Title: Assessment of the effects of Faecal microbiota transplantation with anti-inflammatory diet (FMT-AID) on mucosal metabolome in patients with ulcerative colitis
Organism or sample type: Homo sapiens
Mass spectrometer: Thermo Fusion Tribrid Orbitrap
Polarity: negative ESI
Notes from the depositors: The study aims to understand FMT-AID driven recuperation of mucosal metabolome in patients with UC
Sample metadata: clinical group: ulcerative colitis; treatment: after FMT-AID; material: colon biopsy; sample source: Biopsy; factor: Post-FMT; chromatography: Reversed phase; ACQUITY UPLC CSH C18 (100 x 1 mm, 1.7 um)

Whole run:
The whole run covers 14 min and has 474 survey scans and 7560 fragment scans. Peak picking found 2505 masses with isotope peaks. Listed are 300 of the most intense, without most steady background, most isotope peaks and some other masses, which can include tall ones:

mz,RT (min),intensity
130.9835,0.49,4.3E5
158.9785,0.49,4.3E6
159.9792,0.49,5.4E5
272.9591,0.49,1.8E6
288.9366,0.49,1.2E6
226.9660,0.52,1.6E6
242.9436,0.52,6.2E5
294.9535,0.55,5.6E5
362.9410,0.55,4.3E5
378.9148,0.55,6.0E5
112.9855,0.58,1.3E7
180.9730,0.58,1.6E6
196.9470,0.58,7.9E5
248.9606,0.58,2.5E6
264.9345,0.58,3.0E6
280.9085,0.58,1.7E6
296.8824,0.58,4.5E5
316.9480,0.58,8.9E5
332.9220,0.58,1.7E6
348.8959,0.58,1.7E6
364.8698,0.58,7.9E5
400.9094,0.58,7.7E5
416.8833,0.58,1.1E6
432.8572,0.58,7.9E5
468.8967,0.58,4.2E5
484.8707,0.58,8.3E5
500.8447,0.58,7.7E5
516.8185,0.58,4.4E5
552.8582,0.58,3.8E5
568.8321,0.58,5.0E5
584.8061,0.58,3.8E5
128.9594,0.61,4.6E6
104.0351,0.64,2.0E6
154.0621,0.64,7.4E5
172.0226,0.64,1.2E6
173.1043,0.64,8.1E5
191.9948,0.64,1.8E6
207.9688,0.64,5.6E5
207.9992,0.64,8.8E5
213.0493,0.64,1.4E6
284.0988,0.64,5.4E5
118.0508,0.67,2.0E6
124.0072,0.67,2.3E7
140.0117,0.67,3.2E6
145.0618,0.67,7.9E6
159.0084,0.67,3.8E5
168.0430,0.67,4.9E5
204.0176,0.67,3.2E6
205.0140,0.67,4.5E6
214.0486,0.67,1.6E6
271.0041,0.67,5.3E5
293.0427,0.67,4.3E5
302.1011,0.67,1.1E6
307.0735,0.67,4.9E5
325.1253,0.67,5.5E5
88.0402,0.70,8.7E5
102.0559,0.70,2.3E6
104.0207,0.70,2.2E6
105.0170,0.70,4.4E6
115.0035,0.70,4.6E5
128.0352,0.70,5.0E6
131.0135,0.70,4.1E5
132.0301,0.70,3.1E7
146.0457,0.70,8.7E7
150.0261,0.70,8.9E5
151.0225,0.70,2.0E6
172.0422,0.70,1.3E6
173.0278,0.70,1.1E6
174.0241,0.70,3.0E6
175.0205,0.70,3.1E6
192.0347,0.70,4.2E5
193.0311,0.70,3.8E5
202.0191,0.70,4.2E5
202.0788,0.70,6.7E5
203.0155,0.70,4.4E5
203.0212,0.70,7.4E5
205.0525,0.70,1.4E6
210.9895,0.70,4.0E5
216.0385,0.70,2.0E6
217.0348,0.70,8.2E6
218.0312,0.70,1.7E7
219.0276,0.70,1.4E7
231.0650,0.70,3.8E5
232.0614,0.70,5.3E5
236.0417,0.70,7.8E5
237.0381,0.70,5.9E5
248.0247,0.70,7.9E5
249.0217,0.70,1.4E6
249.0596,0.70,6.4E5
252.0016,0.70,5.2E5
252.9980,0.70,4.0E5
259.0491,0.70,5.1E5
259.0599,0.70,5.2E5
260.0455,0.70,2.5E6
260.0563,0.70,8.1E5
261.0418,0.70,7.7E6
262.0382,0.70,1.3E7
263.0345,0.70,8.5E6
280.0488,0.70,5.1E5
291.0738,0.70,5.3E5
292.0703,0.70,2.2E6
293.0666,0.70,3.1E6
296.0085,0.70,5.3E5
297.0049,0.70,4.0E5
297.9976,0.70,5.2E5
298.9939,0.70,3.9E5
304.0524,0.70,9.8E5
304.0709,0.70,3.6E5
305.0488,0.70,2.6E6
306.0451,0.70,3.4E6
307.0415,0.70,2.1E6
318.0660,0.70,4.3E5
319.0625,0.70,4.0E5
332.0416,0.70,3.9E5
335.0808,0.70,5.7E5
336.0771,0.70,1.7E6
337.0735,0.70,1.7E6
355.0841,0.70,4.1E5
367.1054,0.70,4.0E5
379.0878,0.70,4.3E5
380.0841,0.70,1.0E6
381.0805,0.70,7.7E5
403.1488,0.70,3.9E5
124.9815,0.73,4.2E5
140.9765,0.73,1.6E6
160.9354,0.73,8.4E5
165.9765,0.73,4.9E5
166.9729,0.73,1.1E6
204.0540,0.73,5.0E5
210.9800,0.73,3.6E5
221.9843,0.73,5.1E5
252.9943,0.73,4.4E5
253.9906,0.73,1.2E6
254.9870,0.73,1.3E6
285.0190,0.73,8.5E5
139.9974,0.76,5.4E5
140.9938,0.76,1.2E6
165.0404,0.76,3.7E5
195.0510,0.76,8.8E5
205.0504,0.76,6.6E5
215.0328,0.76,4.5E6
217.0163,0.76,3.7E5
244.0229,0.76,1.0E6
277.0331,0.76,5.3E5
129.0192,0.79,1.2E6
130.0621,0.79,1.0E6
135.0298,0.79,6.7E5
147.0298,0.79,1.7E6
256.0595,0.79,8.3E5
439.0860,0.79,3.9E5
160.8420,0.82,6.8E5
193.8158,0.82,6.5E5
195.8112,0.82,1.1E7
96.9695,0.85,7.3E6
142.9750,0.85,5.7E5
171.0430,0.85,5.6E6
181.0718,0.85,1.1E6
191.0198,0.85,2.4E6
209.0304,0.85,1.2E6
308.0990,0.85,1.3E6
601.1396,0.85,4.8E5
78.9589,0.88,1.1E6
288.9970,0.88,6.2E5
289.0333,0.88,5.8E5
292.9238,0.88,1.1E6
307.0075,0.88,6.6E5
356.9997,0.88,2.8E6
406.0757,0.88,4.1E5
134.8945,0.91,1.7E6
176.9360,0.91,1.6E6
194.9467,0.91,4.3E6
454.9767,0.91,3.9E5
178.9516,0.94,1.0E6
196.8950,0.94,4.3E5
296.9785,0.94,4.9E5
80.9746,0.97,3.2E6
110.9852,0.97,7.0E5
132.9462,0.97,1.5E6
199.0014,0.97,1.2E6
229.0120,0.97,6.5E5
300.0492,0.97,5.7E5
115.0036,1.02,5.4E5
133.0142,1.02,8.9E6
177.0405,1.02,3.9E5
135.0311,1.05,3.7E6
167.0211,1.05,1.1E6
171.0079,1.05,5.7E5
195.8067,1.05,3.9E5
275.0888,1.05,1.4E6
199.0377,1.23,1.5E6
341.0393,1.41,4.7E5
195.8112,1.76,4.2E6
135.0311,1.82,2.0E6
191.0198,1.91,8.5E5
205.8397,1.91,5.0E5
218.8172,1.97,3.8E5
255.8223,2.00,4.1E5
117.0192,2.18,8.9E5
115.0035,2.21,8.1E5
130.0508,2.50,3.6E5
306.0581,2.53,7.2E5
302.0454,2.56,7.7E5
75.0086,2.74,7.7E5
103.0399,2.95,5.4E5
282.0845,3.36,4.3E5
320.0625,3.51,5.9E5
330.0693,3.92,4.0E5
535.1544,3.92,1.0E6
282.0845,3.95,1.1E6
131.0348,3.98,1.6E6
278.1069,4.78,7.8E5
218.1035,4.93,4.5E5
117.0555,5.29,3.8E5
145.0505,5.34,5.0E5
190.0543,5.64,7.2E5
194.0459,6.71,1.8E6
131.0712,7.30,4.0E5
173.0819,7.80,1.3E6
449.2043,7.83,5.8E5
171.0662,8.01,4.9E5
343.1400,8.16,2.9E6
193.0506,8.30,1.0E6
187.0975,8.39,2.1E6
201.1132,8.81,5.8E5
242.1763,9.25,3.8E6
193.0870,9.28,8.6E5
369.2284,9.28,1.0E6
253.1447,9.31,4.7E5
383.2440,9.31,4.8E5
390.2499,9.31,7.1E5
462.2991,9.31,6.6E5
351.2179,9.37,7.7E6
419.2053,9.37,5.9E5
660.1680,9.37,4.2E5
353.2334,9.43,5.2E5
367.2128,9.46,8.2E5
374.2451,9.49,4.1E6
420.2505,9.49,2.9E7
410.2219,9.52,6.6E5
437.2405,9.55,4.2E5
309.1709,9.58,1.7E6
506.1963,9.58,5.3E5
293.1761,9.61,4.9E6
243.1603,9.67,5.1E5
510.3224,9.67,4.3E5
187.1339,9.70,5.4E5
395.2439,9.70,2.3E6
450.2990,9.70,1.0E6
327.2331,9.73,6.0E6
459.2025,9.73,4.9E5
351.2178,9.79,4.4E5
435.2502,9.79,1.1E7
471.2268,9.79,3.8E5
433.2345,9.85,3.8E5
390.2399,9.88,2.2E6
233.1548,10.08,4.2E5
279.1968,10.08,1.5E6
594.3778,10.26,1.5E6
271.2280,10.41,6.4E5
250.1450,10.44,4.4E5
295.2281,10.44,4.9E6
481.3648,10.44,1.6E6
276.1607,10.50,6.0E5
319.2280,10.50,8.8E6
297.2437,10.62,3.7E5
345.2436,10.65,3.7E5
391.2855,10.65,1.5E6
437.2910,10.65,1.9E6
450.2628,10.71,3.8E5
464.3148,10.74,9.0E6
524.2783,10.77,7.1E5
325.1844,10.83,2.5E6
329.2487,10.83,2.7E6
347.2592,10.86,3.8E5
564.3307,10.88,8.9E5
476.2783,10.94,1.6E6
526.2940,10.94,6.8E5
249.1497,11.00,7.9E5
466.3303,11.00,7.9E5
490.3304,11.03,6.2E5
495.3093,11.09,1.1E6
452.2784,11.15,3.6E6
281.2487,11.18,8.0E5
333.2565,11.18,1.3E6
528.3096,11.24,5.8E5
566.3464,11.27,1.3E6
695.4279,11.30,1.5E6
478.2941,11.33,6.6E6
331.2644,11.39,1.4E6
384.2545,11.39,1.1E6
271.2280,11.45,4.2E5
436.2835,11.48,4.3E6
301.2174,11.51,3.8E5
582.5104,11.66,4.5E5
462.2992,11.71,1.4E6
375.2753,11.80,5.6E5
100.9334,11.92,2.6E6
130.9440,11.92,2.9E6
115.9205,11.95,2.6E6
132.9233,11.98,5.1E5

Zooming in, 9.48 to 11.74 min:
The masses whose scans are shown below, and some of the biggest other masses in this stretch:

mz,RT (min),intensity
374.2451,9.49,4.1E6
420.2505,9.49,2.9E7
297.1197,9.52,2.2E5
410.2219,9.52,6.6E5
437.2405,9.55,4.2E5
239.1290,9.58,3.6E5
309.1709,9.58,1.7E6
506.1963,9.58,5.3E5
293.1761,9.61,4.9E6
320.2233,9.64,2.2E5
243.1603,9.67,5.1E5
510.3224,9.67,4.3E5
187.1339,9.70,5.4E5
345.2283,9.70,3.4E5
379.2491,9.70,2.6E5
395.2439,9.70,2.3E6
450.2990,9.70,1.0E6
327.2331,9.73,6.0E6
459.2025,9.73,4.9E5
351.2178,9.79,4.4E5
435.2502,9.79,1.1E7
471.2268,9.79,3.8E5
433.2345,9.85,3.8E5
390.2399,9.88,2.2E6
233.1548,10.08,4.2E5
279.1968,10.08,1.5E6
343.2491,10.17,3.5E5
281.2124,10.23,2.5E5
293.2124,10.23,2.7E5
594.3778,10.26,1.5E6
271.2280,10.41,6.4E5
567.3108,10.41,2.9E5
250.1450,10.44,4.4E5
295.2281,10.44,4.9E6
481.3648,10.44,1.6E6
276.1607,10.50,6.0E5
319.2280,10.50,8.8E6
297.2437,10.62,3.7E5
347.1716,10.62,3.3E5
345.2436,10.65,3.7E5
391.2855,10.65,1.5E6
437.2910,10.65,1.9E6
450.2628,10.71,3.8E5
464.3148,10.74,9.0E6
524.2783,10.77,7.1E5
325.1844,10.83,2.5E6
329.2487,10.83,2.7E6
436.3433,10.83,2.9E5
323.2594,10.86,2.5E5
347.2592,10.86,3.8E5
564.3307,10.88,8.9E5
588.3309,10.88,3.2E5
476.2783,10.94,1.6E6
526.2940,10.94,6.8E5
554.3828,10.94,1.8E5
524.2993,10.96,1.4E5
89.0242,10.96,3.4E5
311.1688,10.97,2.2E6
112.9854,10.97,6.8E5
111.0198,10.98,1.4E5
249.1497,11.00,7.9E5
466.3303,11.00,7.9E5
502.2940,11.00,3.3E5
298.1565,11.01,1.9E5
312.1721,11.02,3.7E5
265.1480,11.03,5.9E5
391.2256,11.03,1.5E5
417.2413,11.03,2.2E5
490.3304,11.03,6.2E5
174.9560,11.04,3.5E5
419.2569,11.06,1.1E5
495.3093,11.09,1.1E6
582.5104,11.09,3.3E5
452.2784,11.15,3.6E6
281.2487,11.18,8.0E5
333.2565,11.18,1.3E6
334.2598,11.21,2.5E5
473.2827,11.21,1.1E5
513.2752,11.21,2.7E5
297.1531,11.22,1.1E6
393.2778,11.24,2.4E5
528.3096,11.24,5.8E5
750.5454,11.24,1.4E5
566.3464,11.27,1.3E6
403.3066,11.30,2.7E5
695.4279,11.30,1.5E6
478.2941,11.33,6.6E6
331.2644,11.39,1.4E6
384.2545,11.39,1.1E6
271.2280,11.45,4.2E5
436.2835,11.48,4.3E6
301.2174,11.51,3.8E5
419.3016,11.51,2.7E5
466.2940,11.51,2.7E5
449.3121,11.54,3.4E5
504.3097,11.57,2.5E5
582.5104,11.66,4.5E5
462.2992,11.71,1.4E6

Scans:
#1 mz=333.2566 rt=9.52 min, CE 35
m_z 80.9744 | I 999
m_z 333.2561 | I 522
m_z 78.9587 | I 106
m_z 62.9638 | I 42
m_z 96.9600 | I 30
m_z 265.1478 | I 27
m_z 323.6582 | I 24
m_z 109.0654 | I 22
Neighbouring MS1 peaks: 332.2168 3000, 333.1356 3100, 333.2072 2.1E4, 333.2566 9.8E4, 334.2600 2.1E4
C18H38O3P-; most likely C18H39O3P as [M-H]-. No structure assigned.
Fragment ions: 78.9587 O3P-; 80.9744 H2O3P-; 333.2561 C18H38O3P- (precursor)
Chance of each structure for C18H39O3P [M-H]-: 0.29 CCCCCCCCCCCCCCCCCCO[PH](=O)O; 0.03 octadecan-3-yl dihydrogen phosphite, CCCCCCCCCCCCCCCC(CC)OP(O)O; 0.03 CC(C)CCCCCCCCCCCCCCCOP(O)O (in silico); 0.65 none of these

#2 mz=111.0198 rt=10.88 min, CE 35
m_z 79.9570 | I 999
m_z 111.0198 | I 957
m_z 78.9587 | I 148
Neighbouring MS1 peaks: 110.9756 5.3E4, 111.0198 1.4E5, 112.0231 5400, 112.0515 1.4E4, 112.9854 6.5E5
Reads as inorganic or metal-containing ion.

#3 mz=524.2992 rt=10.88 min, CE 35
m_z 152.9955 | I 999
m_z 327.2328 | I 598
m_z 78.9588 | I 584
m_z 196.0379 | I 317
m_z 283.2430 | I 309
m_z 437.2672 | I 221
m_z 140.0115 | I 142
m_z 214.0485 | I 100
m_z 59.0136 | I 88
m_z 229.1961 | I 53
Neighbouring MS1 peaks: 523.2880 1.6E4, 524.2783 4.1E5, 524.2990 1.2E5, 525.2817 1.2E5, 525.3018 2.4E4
The ion is C24H47NO9P-. Class: Glycerophospholipids.
Fragment ions: 59.0136 C2H3O2-; 78.9588 O3P-; 140.0115 C2H7NO4P-; 152.9955 C3H6O5P-; 196.0379 C5H11NO5P-; 214.0485 C5H13NO6P-; 229.1961 C17H25-; 283.2430 C21H31-; 327.2328 C22H31O2-; 437.2672 C21H42O7P- loss of C3H5NO2

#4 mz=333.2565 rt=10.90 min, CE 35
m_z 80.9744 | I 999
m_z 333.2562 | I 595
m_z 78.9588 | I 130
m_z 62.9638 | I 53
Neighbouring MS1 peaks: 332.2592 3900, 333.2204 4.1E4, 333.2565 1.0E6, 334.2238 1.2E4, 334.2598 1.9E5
C18H38O3P-; most likely C18H39O3P as [M-H]-. No structure assigned.
Fragment ions: 78.9588 O3P-; 80.9744 H2O3P-; 333.2562 C18H38O3P- (precursor)
Chance of each structure for C18H39O3P [M-H]-: 0.29 CCCCCCCCCCCCCCCCCCO[PH](=O)O; 0.03 octadecan-3-yl dihydrogen phosphite, CCCCCCCCCCCCCCCC(CC)OP(O)O; 0.03 CC(C)CCCCCCCCCCCCCCCOP(O)O (in silico); 0.65 none of these

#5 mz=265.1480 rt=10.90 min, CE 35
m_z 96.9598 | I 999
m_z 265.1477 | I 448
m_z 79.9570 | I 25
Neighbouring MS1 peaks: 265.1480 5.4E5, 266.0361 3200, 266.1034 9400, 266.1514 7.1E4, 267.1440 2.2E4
[M-H]- of C12H26O4S; probably Dodecyl sulfate, CCCCCCCCCCCCOS(=O)(=O)O or a near isomer.
Fragment ions: 96.9598 HO4S-; 265.1477 C12H25O4S- (precursor)

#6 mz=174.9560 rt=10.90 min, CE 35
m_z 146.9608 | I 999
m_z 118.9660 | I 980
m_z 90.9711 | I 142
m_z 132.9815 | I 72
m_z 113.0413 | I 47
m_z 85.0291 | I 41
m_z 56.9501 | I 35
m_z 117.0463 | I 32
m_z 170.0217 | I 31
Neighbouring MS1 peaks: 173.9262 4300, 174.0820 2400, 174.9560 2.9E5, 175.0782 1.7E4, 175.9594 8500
Reads as calcium adduct ion (CaC3H3O6-).

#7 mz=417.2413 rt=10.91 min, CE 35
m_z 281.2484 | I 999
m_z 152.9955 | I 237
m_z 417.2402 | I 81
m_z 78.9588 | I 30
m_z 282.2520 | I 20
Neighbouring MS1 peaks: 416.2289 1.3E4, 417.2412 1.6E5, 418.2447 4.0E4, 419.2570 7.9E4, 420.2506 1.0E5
[M-H]- of C21H39O6P; a weak lead is CPA(18:1(9Z)/0:0), CCCCCCCCC=CCCCCCCCC(=O)OCC1COP(=O)(O)O1 or something close to it.
Fragment ions: 152.9955 C3H6O5P-; 281.2484 C18H33O2-; 417.2402 C21H38O6P- (precursor)

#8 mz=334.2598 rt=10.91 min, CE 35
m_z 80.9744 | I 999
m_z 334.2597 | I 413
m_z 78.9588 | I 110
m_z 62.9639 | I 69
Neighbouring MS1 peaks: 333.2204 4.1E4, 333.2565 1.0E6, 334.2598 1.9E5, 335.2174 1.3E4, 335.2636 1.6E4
C18H38O3P-; most likely C18H39O3P as [M-H]-. No structure assigned. What was isolated is the M+1 isotope of that ion.

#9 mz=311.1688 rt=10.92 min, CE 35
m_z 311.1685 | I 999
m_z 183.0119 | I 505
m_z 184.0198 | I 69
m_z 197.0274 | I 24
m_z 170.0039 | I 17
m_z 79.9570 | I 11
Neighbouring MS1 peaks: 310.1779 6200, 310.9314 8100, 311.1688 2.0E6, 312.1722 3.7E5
The ion is C17H27O3S-. Class: Benzene and substituted derivatives.
Fragment ions: 183.0119 C8H7O3S-; 184.0198 C8H8O3S-•; 197.0274 C9H9O3S-; 311.1685 C17H27O3S- (precursor)

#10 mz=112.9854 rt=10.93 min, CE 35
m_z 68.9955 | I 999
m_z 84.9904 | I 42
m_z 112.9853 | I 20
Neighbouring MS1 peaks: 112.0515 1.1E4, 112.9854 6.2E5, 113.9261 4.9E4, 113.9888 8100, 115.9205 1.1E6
C2F3O2-; most likely C2HF3O2 as [M-H]-. No structure assigned.
Fragment ions: 68.9955 CF3- loss of CO2; 84.9904 CF3O- loss of CO; 112.9853 C2F3O2- (precursor)
Chance of each structure for C2HF3O2 [M-H]-: 0.49 Trifluoroacetic acid, O=C(O)C(F)(F)F; 0.51 none of these

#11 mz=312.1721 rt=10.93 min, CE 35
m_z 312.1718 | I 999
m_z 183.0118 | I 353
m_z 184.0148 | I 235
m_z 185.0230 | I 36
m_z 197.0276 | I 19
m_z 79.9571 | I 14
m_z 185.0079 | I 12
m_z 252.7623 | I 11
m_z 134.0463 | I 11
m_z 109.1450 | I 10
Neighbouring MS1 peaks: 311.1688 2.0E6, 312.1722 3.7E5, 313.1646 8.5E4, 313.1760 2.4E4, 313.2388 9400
C17H27O3S-; most likely C17H28O3S as [M-H]-. No structure assigned. What was isolated is the M+1 isotope of that ion.

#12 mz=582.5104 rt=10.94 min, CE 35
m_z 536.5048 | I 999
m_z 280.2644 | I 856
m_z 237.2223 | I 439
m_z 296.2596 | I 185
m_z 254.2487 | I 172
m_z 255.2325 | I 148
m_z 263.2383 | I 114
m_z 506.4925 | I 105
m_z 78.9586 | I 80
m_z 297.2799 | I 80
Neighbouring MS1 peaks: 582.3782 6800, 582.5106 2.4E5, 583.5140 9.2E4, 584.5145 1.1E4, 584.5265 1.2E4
The ion is C35H68NO5-.
Fragment ions: 237.2223 C16H29O-; 254.2487 C16H32NO-; 255.2325 C16H31O2-; 263.2383 C18H31O-; 280.2644 C18H34NO-; 296.2596 C18H34NO2-; 297.2799 C19H37O2-; 506.4925 C33H64NO2- loss of C2H4O3; 536.5048 C34H66NO3- loss of CH2O2

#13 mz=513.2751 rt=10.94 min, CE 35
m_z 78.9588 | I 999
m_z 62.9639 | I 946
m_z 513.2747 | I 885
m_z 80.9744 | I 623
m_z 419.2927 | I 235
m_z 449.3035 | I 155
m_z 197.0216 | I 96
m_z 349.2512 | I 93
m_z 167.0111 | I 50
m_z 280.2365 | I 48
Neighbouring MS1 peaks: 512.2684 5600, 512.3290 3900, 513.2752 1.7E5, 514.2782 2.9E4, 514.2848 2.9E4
Ion C23H47O8P2-; neutral C23H48O8P2, RDBE 1; structure open.
Fragment ions: 78.9588 O3P-; 80.9744 H2O3P-; 167.0111 C4H8O5P-; 349.2512 C18H38O4P-; 419.2927 C22H44O5P- loss of CH3O3P; 513.2747 C23H47O8P2- (precursor)

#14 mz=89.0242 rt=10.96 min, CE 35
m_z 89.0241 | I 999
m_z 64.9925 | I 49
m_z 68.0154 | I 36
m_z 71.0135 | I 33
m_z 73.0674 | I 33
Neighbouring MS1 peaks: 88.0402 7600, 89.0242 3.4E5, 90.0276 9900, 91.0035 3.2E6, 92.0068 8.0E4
Ion formula probably C3H5O3-. A better scan would help confirm this.

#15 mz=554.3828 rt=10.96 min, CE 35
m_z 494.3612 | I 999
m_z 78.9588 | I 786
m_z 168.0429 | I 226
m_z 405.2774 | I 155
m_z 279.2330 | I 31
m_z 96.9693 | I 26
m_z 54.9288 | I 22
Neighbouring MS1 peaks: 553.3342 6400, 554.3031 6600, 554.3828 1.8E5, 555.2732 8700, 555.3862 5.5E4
The ion is C27H57NO8P-. Class: Glycerophospholipids.
Fragment ions: 78.9588 O3P-; 168.0429 C4H11NO4P-; 405.2774 C21H42O5P-; 494.3612 C25H53NO6P- loss of C2H4O2

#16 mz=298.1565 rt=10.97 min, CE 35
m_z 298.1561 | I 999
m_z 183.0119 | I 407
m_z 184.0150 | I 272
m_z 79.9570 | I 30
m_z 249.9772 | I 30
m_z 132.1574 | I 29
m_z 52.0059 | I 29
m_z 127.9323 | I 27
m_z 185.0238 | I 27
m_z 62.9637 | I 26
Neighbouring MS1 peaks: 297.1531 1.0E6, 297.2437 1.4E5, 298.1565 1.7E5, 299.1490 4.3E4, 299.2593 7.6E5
C16H25O3S-; most likely C16H26O3S as [M-H]-. No structure assigned. What was isolated is the M+1 isotope of that ion.

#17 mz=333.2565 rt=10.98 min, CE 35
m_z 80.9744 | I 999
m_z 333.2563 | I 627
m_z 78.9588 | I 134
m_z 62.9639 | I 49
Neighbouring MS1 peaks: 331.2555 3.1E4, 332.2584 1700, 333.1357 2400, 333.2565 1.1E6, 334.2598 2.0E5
C18H38O3P-; most likely C18H39O3P as [M-H]-. No structure assigned.
Fragment ions: 78.9588 O3P-; 80.9744 H2O3P-; 333.2563 C18H38O3P- (precursor)
Chance of each structure for C18H39O3P [M-H]-: 0.29 CCCCCCCCCCCCCCCCCCO[PH](=O)O; 0.03 octadecan-3-yl dihydrogen phosphite, CCCCCCCCCCCCCCCC(CC)OP(O)O; 0.03 CC(C)CCCCCCCCCCCCCCCOP(O)O (in silico); 0.65 none of these

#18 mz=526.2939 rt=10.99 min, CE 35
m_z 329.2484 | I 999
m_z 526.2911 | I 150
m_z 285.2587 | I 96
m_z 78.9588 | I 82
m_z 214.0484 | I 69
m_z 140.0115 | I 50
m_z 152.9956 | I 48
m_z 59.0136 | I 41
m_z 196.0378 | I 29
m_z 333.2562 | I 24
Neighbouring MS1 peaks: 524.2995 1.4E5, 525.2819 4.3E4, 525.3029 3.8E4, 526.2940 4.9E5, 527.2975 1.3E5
[M-H]- of LPE 22:5, C27H46NO7P (rule-based lipid annotation).
Fragment ions: 59.0136 C2H3O2-; 78.9588 O3P-; 140.0115 C2H7NO4P-; 152.9956 C3H6O5P-; 214.0484 C5H13NO6P-; 285.2587 C21H33-; 329.2484 C22H33O2-; 526.2911 C27H45NO7P- (precursor)

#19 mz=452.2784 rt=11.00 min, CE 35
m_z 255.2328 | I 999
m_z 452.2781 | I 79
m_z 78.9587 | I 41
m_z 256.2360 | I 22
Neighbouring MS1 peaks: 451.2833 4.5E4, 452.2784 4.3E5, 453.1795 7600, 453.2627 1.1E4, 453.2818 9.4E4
lysophosphatidylethanolamine; LPE 16:0; C21H44NO7P; [M-H]-. The spectrum gives chain length, not branching or attachment site.
Fragment ions: 78.9587 O3P-; 255.2328 C16H31O2-; 452.2781 C21H43NO7P- (precursor)

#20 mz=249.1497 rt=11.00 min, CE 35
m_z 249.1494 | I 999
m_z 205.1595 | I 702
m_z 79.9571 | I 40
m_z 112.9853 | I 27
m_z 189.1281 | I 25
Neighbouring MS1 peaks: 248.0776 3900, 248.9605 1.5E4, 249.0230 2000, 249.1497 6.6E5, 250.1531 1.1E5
C15H21O3-; most likely C15H22O3 as [M-H]-. No structure assigned.
Fragment ions: 205.1595 C14H21O- loss of CO2; 249.1494 C15H21O3- (precursor)
Chance of each structure for C15H22O3 [M-H]-: 0.24 3,5-Di-Tert-Butyl-4-Hydroxybenzoic Acid, CC(C)(C)c1cc(C(=O)O)cc(C(C)(C)C)c1O; 0.06 3,5-ditert-butyl-2-hydroxybenzoic acid, CC(C)(C)c1cc(C(=O)O)c(O)c(C(C)(C)C)c1; 0.70 none of these

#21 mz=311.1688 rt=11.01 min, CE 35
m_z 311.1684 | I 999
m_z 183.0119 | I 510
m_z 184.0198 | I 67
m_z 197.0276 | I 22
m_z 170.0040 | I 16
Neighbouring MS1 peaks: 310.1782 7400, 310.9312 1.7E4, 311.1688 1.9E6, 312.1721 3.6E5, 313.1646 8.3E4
The ion is C17H27O3S-. Class: Benzene and substituted derivatives.
Fragment ions: 183.0119 C8H7O3S-; 184.0198 C8H8O3S-•; 197.0276 C9H9O3S-; 311.1684 C17H27O3S- (precursor)

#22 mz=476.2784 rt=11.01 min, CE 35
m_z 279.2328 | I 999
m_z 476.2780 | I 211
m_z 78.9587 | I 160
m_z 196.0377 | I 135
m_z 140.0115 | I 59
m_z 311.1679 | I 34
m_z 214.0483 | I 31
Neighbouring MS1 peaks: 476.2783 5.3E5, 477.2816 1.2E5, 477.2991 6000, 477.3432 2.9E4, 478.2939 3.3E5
lysophosphatidylethanolamine; LPE 18:2; C23H44NO7P; [M-H]-. The chain is known only by its carbons and double bonds.
Fragment ions: 78.9587 O3P-; 140.0115 C2H7NO4P-; 196.0377 C5H11NO5P-; 279.2328 C18H31O2-; 476.2780 C23H43NO7P- (precursor)

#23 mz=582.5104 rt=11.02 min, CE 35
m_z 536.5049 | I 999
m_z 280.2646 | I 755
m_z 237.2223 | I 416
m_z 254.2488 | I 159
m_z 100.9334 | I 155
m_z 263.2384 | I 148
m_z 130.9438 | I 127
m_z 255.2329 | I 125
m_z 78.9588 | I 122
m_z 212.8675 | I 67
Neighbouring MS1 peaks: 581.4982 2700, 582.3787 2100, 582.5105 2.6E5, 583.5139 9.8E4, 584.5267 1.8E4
The ion is C35H68NO5-.
Fragment ions: 237.2223 C16H29O-; 254.2488 C16H32NO-; 255.2329 C16H31O2-; 263.2384 C18H31O-; 280.2646 C18H34NO-; 536.5049 C34H66NO3- loss of CH2O2

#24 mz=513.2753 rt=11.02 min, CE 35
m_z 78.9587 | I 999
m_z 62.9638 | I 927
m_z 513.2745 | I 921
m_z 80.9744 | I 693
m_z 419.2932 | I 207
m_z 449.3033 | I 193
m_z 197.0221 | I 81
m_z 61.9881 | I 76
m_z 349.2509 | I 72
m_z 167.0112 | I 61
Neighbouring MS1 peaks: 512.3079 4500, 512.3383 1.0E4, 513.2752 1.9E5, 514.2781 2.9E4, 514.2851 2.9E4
Level 4: C23H48O8P2 | [M-H]-.
Fragment ions: 78.9587 O3P-; 80.9744 H2O3P-; 167.0112 C4H8O5P-; 349.2509 C18H38O4P-; 419.2932 C22H44O5P- loss of CH3O3P; 513.2745 C23H47O8P2- (precursor)

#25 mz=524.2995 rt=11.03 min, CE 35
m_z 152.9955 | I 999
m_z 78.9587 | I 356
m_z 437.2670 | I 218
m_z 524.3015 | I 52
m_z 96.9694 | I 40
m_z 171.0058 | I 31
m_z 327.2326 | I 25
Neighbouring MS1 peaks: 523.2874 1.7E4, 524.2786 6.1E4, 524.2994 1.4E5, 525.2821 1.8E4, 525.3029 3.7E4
Lipid LPS 18:0 (C24H48NO9P, [M-H]-), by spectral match. The spectrum gives chain length, not branching or attachment site.
Fragment ions: 78.9587 O3P-; 152.9955 C3H6O5P-; 171.0058 C3H8O6P-; 437.2670 C21H42O7P- loss of C3H5NO2; 524.3015 C24H47NO9P- (precursor)

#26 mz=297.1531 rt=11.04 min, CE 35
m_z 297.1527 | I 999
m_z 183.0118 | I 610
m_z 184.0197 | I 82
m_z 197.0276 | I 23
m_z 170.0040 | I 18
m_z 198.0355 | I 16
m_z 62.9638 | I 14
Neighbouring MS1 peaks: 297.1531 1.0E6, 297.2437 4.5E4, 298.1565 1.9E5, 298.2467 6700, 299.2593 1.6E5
C16H25O3S-; most likely C16H26O3S as [M-H]-. No structure assigned.
Fragment ions: 183.0118 C8H7O3S-; 184.0197 C8H8O3S-•; 297.1527 C16H25O3S- (precursor)
Chance of each structure for C16H26O3S [M-H]-: 0.19 4-decan-3-ylbenzenesulfonic acid, CCCCCCCC(CC)c1ccc(S(=O)(=O)O)cc1; 0.07 4-decan-2-ylbenzenesulfonic acid, CCCCCCCCC(C)c1ccc(S(=O)(=O)O)cc1; 0.05 4-decylbenzenesulfonic acid, CCCCCCCCCCc1ccc(S(=O)(=O)O)cc1; 0.04 4-decan-5-ylbenzenesulfonic acid, CCCCCC(CCCC)c1ccc(S(=O)(=O)O)cc1; 0.04 C10-LAS, CCCCCCC(CCC)c1ccc(S(=O)(=O)O)cc1; 0.61 none of these

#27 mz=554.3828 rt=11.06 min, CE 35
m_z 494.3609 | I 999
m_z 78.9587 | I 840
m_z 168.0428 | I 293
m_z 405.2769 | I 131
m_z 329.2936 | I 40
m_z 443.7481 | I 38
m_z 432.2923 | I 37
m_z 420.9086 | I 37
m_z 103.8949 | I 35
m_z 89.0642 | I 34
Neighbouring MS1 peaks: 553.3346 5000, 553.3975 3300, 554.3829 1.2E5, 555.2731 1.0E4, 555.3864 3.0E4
The ion is C27H57NO8P-.
Fragment ions: 78.9587 O3P-; 168.0428 C4H11NO4P-; 405.2769 C21H42O5P-; 494.3609 C25H53NO6P- loss of C2H4O2

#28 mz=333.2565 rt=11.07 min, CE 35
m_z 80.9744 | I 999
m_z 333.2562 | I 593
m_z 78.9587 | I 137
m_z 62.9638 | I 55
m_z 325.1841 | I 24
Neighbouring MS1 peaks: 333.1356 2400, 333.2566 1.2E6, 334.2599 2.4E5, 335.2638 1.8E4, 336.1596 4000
C18H38O3P-; most likely C18H39O3P as [M-H]-. No structure assigned.
Fragment ions: 78.9587 O3P-; 80.9744 H2O3P-; 333.2562 C18H38O3P- (precursor)
Chance of each structure for C18H39O3P [M-H]-: 0.29 CCCCCCCCCCCCCCCCCCO[PH](=O)O; 0.03 octadecan-3-yl dihydrogen phosphite, CCCCCCCCCCCCCCCC(CC)OP(O)O; 0.03 CC(C)CCCCCCCCCCCCCCCOP(O)O (in silico); 0.65 none of these

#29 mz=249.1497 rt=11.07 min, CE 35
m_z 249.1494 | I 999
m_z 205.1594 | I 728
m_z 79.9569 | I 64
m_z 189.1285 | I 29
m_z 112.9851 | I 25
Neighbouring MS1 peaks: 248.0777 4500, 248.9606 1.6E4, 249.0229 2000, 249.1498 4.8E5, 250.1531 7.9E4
C15H21O3-; most likely C15H22O3 as [M-H]-. No structure assigned.
Fragment ions: 189.1285 C13H17O- loss of C2H4O2; 205.1594 C14H21O- loss of CO2; 249.1494 C15H21O3- (precursor)
Chance of each structure for C15H22O3 [M-H]-: 0.24 3,5-Di-Tert-Butyl-4-Hydroxybenzoic Acid, CC(C)(C)c1cc(C(=O)O)cc(C(C)(C)C)c1O; 0.06 3,5-ditert-butyl-2-hydroxybenzoic acid, CC(C)(C)c1cc(C(=O)O)c(O)c(C(C)(C)C)c1; 0.70 none of these

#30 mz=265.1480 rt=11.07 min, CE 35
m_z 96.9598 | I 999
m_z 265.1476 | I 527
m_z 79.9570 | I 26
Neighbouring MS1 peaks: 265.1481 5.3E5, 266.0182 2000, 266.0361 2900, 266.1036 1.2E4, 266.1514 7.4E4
C12H25O4S-; most likely C12H26O4S as [M-H]-. No structure assigned.
Fragment ions: 96.9598 HO4S-; 265.1476 C12H25O4S- (precursor)

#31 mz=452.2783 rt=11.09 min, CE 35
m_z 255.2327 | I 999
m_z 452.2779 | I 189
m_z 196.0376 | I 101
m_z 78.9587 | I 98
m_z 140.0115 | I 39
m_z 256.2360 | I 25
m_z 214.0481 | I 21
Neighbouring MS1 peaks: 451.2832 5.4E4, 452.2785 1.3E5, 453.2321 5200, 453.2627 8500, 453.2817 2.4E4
Level 3: LPE 16:0 | C21H44NO7P | [M-H]-.
Fragment ions: 78.9587 O3P-; 196.0376 C5H11NO5P-; 255.2327 C16H31O2-; 452.2779 C21H43NO7P- (precursor)

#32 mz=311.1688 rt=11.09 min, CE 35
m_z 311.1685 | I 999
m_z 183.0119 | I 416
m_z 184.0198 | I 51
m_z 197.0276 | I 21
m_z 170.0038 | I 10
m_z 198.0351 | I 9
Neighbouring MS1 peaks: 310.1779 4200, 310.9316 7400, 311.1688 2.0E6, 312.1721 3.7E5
The ion is C17H27O3S-. Class: Benzene and substituted derivatives.
Fragment ions: 183.0119 C8H7O3S-; 184.0198 C8H8O3S-•; 197.0276 C9H9O3S-; 311.1685 C17H27O3S- (precursor)

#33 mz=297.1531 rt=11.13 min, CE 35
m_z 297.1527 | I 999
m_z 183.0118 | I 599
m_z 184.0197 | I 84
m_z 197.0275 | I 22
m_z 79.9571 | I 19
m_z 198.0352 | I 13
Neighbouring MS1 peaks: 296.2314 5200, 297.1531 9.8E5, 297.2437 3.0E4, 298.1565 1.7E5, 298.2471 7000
C16H25O3S-; most likely C16H26O3S as [M-H]-. No structure assigned.
Fragment ions: 183.0118 C8H7O3S-; 184.0197 C8H8O3S-•; 297.1527 C16H25O3S- (precursor)
Chance of each structure for C16H26O3S [M-H]-: 0.19 4-decan-3-ylbenzenesulfonic acid, CCCCCCCC(CC)c1ccc(S(=O)(=O)O)cc1; 0.07 4-decan-2-ylbenzenesulfonic acid, CCCCCCCCC(C)c1ccc(S(=O)(=O)O)cc1; 0.05 4-decylbenzenesulfonic acid, CCCCCCCCCCc1ccc(S(=O)(=O)O)cc1; 0.04 4-decan-5-ylbenzenesulfonic acid, CCCCCC(CCCC)c1ccc(S(=O)(=O)O)cc1; 0.04 C10-LAS, CCCCCCC(CCC)c1ccc(S(=O)(=O)O)cc1; 0.61 none of these

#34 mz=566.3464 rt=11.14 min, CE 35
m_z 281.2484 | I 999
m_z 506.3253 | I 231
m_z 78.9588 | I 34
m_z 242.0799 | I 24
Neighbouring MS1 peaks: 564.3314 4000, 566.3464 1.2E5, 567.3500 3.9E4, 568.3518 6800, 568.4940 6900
Level 3: LPC 18:1 | C26H52NO7P | [M+HCOO]-.
Fragment ions: 281.2484 C18H33O2-; 506.3253 C25H49NO7P- loss of C2H4O2

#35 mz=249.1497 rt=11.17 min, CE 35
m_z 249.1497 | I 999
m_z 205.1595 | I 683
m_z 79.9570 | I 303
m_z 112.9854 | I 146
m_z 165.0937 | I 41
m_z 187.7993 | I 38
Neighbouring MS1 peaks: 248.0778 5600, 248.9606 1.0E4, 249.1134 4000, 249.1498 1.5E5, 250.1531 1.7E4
C15H21O3-; most likely C15H22O3 as [M-H]-. No structure assigned.
Fragment ions: 205.1595 C14H21O- loss of CO2; 249.1497 C15H21O3- (precursor)
Chance of each structure for C15H22O3 [M-H]-: 0.24 3,5-Di-Tert-Butyl-4-Hydroxybenzoic Acid, CC(C)(C)c1cc(C(=O)O)cc(C(C)(C)C)c1O; 0.06 3,5-ditert-butyl-2-hydroxybenzoic acid, CC(C)(C)c1cc(C(=O)O)c(O)c(C(C)(C)C)c1; 0.70 none of these

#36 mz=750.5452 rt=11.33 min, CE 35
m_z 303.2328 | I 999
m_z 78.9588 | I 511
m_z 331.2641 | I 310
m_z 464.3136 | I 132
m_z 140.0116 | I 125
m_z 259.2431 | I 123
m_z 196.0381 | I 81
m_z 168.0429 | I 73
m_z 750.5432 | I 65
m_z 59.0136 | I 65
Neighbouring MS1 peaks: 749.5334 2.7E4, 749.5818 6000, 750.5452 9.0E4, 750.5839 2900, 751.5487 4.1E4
C43H77NO7P-; most likely C43H78NO7P as [M-H]-. No structure assigned.
Fragment ions: 59.0136 C2H3O2-; 78.9588 O3P-; 140.0116 C2H7NO4P-; 168.0429 C4H11NO4P-; 196.0381 C5H11NO5P-; 259.2431 C19H31-; 303.2328 C20H31O2-; 331.2641 C22H35O2-; 464.3136 C23H47NO6P-; 750.5432 C43H77NO7P- (precursor)

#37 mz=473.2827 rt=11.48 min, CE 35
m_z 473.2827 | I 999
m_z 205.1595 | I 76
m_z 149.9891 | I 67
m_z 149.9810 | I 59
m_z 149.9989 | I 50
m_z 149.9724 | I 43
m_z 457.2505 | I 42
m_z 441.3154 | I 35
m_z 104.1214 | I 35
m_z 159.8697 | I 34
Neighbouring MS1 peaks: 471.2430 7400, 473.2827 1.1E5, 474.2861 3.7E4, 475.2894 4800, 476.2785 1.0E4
Ion formula probably C28H42O4P-. A better scan would help confirm this.

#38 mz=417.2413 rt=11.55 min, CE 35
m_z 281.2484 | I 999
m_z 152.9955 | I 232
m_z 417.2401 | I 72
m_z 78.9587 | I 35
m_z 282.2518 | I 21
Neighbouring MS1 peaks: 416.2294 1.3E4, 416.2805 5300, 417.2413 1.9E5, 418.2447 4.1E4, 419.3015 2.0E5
[M-H]- of C21H39O6P; a weak lead is CPA(18:1(9Z)/0:0), CCCCCCCCC=CCCCCCCCC(=O)OCC1COP(=O)(O)O1 or something close to it.
Fragment ions: 152.9955 C3H6O5P-; 281.2484 C18H33O2-; 417.2401 C21H38O6P- (precursor)

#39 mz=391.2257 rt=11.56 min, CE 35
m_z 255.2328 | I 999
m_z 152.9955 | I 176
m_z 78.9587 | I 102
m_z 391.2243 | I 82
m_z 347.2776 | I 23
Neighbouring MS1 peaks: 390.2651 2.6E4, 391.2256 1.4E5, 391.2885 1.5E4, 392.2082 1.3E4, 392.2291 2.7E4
[M-H]- of C19H37O6P; a weak lead is CPA(16:0/0:0), CCCCCCCCCCCCCCCC(=O)OCC1COP(=O)(O)O1 or something close to it.
Fragment ions: 78.9587 O3P-; 152.9955 C3H6O5P-; 255.2328 C16H31O2-; 391.2243 C19H36O6P- (precursor)

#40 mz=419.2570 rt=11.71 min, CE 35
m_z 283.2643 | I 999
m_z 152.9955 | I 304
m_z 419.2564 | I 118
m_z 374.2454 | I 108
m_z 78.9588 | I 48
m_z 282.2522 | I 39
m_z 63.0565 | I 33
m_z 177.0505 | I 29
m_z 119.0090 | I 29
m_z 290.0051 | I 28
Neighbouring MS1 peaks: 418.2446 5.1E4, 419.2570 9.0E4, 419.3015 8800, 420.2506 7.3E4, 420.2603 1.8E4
Ranked ion formulas (unconfirmed): C21H40O6P-, score 0.69. If right, neutral C21H41O6P, [M-H]-. Assuming C21H40O6P-: peaks explained: 283.2643 C18H35O2-, 152.9955 C3H6O5P-, 78.9588 O3P-.

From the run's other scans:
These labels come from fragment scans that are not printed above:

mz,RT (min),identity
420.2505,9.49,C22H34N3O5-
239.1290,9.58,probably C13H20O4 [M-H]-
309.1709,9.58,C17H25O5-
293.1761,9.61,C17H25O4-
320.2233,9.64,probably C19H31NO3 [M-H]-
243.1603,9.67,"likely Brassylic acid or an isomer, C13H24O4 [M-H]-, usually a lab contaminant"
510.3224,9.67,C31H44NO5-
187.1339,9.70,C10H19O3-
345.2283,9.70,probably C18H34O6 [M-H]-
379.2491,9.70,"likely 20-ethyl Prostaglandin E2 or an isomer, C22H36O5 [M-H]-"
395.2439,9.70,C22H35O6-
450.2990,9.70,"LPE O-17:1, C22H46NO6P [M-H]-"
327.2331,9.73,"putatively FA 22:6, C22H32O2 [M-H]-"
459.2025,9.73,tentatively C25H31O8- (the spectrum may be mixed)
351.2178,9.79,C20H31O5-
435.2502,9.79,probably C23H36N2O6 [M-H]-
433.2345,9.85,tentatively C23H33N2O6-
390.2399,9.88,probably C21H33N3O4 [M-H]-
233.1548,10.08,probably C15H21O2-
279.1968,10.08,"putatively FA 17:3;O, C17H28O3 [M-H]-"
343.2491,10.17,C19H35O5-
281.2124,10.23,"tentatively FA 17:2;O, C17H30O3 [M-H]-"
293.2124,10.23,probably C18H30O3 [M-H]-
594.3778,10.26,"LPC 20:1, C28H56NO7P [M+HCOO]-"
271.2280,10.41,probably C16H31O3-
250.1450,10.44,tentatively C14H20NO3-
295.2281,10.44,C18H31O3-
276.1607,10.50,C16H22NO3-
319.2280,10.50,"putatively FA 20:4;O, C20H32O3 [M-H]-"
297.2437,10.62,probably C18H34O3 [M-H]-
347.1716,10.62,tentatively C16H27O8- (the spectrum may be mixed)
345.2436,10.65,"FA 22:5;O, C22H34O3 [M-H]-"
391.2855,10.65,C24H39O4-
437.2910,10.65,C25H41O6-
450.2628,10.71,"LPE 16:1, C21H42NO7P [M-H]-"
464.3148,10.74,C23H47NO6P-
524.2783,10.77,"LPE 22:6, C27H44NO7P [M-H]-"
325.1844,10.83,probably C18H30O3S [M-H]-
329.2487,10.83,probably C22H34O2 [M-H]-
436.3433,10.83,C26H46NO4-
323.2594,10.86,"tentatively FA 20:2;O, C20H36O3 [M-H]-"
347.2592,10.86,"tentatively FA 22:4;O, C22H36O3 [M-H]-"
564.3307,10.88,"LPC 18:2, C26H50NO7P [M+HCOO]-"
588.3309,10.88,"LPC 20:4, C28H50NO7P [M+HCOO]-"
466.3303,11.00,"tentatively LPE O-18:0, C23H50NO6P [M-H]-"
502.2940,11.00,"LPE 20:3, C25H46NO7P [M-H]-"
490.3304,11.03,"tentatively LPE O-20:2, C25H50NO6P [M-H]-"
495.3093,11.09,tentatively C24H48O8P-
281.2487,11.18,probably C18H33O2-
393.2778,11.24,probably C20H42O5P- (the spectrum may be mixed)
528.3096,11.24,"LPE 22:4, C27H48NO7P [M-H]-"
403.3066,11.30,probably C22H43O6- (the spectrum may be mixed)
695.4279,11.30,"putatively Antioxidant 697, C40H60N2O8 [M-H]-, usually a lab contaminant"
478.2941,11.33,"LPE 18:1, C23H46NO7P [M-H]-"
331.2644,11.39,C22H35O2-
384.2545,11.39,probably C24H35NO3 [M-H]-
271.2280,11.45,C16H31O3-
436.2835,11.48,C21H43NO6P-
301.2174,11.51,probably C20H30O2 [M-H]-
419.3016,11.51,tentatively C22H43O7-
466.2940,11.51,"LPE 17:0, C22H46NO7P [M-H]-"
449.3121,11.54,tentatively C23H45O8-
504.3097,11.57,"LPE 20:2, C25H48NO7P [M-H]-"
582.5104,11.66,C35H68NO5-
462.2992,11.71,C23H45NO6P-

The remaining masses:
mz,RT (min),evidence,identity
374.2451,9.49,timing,probably [M-H]- of the molecule that gives 420.2505 (C21H33N3O3)
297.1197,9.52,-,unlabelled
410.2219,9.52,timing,probably [M+Cl]- of the molecule that gives 420.2505 (C21H33N3O3)
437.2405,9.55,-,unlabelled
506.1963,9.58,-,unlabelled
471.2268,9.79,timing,probably [M+Cl]- of the molecule that gives 435.2502 (C23H36N2O6)
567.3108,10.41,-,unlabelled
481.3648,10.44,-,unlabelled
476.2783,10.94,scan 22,"LPE 18:2, C23H44NO7P [M-H]-"
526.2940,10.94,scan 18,"LPE 22:5, C27H46NO7P [M-H]-"
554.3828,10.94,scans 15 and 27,C27H57NO8P-
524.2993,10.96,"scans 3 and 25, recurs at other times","putatively LPS 18:0, C24H48NO9P [M-H]- (perhaps background, or a peak's tail)"
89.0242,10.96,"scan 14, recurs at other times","tentatively C3H5O3- (perhaps background, or a peak's tail)"
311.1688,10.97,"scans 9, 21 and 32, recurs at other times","C17H27O3S- (perhaps background, or a peak's tail)"
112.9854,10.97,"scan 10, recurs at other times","probably C2HF3O2 [M-H]- (perhaps background, or a peak's tail)"
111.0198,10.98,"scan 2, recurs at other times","probably an inorganic or metal-containing ion (perhaps background, or a peak's tail)"
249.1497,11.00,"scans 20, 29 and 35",probably C15H22O3 [M-H]-
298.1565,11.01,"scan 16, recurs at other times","perhaps an isotope peak of C16H25O3S- (perhaps background, or a peak's tail)"
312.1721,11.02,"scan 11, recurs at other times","perhaps an isotope peak of C17H27O3S- (perhaps background, or a peak's tail)"
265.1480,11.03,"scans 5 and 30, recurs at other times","likely Dodecyl sulfate or an isomer, C12H26O4S [M-H]-, usually a lab contaminant (perhaps background, or a peak's tail)"
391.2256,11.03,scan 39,"tentatively CPA(16:0/0:0) or an isomer, C19H37O6P [M-H]-"
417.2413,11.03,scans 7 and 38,"tentatively CPA(18:1(9Z)/0:0) or an isomer, C21H39O6P [M-H]-"
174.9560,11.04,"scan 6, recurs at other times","probably a calcium adduct ion (perhaps background, or a peak's tail)"
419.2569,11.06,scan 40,unlabelled
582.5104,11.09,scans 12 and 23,C35H68NO5-
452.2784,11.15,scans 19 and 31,"LPE 16:0, C21H44NO7P [M-H]-"
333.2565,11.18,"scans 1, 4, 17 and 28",probably C18H39O3P [M-H]-
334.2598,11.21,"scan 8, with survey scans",probably an isotope peak of 333.2565
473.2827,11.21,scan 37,tentatively C28H42O4P-
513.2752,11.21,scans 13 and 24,probably C23H48O8P2 [M-H]-
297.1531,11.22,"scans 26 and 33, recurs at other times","probably C16H26O3S [M-H]- (perhaps background, or a peak's tail)"
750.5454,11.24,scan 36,probably C43H78NO7P [M-H]-
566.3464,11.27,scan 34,"LPC 18:1, C26H52NO7P [M+HCOO]-"

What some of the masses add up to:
- At 9.49 min, 3 masses probably come from one molecule, C21H33N3O3: 420.2505 [M+HCOO]-, 374.2451 [M-H]- and 410.2219 [M+Cl]-.
- At 9.79 min, 2 masses probably come from one molecule, C23H36N2O6: 435.2502 [M-H]- and 471.2268 [M+Cl]-.